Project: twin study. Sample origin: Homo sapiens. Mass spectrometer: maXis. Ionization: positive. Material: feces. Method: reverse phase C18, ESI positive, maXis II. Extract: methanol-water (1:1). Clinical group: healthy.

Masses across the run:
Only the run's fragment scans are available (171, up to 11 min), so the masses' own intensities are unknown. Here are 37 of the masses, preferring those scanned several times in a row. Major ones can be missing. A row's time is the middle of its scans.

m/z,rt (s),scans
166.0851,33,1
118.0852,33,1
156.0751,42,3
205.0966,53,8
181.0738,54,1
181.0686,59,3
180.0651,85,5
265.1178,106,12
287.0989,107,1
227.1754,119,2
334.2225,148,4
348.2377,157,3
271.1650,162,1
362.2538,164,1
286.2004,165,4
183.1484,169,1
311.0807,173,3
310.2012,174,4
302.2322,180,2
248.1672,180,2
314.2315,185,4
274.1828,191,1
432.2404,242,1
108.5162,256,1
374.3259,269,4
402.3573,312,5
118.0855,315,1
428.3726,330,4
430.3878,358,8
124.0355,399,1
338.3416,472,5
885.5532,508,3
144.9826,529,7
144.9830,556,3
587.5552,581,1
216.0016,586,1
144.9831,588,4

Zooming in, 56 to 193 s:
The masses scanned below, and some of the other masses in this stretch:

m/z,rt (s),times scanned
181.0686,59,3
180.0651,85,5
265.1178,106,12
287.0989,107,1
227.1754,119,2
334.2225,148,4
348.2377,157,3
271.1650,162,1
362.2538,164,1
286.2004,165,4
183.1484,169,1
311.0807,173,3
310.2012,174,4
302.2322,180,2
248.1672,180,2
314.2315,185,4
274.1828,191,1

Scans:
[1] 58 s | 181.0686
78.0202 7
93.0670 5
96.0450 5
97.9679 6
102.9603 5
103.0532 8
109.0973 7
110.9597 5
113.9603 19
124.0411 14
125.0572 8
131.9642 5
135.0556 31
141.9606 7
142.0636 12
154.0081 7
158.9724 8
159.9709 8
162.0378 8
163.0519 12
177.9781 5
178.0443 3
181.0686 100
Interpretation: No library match. No formula scored well. Small ions: 103.0532 C8H7+.

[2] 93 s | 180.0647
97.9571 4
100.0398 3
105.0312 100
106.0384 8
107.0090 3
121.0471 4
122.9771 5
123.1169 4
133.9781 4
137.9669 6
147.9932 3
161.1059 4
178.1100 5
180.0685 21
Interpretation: The ion is C9H10NO3+. A better scan would help confirm this. Much of the strong signal is not assigned to this ion.

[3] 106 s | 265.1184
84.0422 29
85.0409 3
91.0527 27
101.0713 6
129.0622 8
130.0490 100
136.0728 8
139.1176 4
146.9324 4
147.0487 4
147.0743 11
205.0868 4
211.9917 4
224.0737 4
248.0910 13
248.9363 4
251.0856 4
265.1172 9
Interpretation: [M+H]+, C13H16N2O4, c1cccc(CC(=O)NC(CCC(N)=O)C(=O)O)c1, Phenylacetylglutamine [level 2]. Compound class: Organic acids and derivatives / Carboxylic acids and derivatives.
Annotated peaks: 101.0713 = C4H9N2O+; 130.0490 = C5H8NO3+ from *C(CCC(N)=O)C(=O)O; 248.0910 = C13H14NO4+ (loss of NH3); 265.1172 = C13H17N2O4+ (precursor)

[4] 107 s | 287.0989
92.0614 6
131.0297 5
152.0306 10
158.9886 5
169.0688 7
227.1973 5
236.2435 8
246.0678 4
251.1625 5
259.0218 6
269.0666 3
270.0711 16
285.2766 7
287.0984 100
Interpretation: Elutes with scan 3, and the two masses fit one molecule, C13H16N2O4, as [M+H]+ there and [M+Na]+ here. That would make the ion C13H16N2NaO4+.

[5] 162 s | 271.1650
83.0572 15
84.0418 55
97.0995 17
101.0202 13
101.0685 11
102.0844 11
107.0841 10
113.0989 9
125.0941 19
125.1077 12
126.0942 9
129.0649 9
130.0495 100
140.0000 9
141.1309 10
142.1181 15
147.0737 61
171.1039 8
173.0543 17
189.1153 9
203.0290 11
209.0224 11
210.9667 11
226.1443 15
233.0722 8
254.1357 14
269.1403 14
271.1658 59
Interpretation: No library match. No formula scored well. Neutral losses: CH3NO to 226.1443, C6H10O4 to 125.1077. Small ions: 173.0543 C6H9N2O4+, 130.0495 C5H8NO3+, 129.0649 C5H9N2O2+, 125.1077 C7H13N2+.

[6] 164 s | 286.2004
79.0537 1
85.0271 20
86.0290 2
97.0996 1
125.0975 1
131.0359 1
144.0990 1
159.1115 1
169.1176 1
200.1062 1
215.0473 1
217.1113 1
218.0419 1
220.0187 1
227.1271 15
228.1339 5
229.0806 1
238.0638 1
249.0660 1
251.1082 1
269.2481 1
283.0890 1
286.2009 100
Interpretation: The ion is C15H28NO4+. Class: Fatty Acyls. A better scan would help confirm this.
Annotated peaks: 85.0271 = C4H5O2+; 227.1271 = C12H19O4+ (loss of C3H9N); 286.2009 = C15H28NO4+ (precursor)

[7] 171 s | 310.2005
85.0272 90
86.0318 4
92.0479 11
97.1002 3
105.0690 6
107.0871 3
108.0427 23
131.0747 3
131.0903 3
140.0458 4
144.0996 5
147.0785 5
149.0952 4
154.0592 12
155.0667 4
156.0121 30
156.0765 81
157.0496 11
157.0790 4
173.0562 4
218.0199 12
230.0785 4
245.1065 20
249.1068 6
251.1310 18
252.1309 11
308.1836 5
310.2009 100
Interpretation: The ion is C17H28NO4+. Class: Fatty Acyls. A better scan would help confirm this.
Annotated peaks: 85.0272 = C4H5O2+; 105.0690 = C8H9+; 149.0952 = C10H13O+; 157.0496 = C7H9O4+; 310.2009 = C17H28NO4+ (precursor)

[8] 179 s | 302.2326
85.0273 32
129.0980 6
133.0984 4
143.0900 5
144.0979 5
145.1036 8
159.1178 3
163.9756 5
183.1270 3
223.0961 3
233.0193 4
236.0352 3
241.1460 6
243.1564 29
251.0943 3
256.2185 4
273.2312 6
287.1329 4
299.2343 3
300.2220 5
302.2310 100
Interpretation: Ion formula probably C16H32NO4+.

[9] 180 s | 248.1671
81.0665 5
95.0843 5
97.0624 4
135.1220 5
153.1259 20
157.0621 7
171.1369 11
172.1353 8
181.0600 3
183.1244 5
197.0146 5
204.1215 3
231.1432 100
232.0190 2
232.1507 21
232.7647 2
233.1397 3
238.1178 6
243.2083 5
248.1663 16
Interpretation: Ion formula probably C12H26NO2S+. A better scan would help confirm this.

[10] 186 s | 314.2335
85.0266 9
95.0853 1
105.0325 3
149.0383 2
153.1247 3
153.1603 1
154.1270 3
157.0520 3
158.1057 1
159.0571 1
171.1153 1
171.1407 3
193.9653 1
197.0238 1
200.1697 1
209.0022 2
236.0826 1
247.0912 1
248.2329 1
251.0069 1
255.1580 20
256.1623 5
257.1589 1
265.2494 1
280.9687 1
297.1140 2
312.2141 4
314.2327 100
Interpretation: Ion formula probably C17H32NO4+.

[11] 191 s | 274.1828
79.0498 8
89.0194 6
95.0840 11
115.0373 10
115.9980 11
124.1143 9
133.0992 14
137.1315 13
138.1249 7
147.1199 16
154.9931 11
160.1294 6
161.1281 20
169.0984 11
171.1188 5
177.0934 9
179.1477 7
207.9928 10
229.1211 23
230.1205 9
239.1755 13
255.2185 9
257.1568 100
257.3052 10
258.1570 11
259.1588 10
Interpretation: Ion formula probably C14H28NO2S+.

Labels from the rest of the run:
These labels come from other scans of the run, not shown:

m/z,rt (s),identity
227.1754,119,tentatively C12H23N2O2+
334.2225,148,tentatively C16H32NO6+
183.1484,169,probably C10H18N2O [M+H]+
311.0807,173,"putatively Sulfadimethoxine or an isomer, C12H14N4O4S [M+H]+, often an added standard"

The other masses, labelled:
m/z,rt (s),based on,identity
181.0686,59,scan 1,unlabelled
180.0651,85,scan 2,probably C9H10NO3+ (the spectrum may be mixed)
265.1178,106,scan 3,"putatively Phenylacetylglutamine, C13H16N2O4 [M+H]+"
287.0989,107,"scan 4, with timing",probably [M+Na]+ of the molecule that gives 265.1178 (putatively Phenylacetylglutamine)
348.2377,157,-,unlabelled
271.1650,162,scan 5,unlabelled
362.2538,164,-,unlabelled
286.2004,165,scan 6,probably C15H28NO4+
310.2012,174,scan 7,probably C17H28NO4+
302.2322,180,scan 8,tentatively C16H32NO4+
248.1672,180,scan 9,tentatively C12H26NO2S+
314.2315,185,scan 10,tentatively C17H32NO4+
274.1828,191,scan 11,tentatively C14H28NO2S+

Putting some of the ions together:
- At 106 s, 2 masses probably come from one molecule, putatively Phenylacetylglutamine (C13H16N2O4): 265.1178 [M+H]+ and 287.0989 [M+Na]+.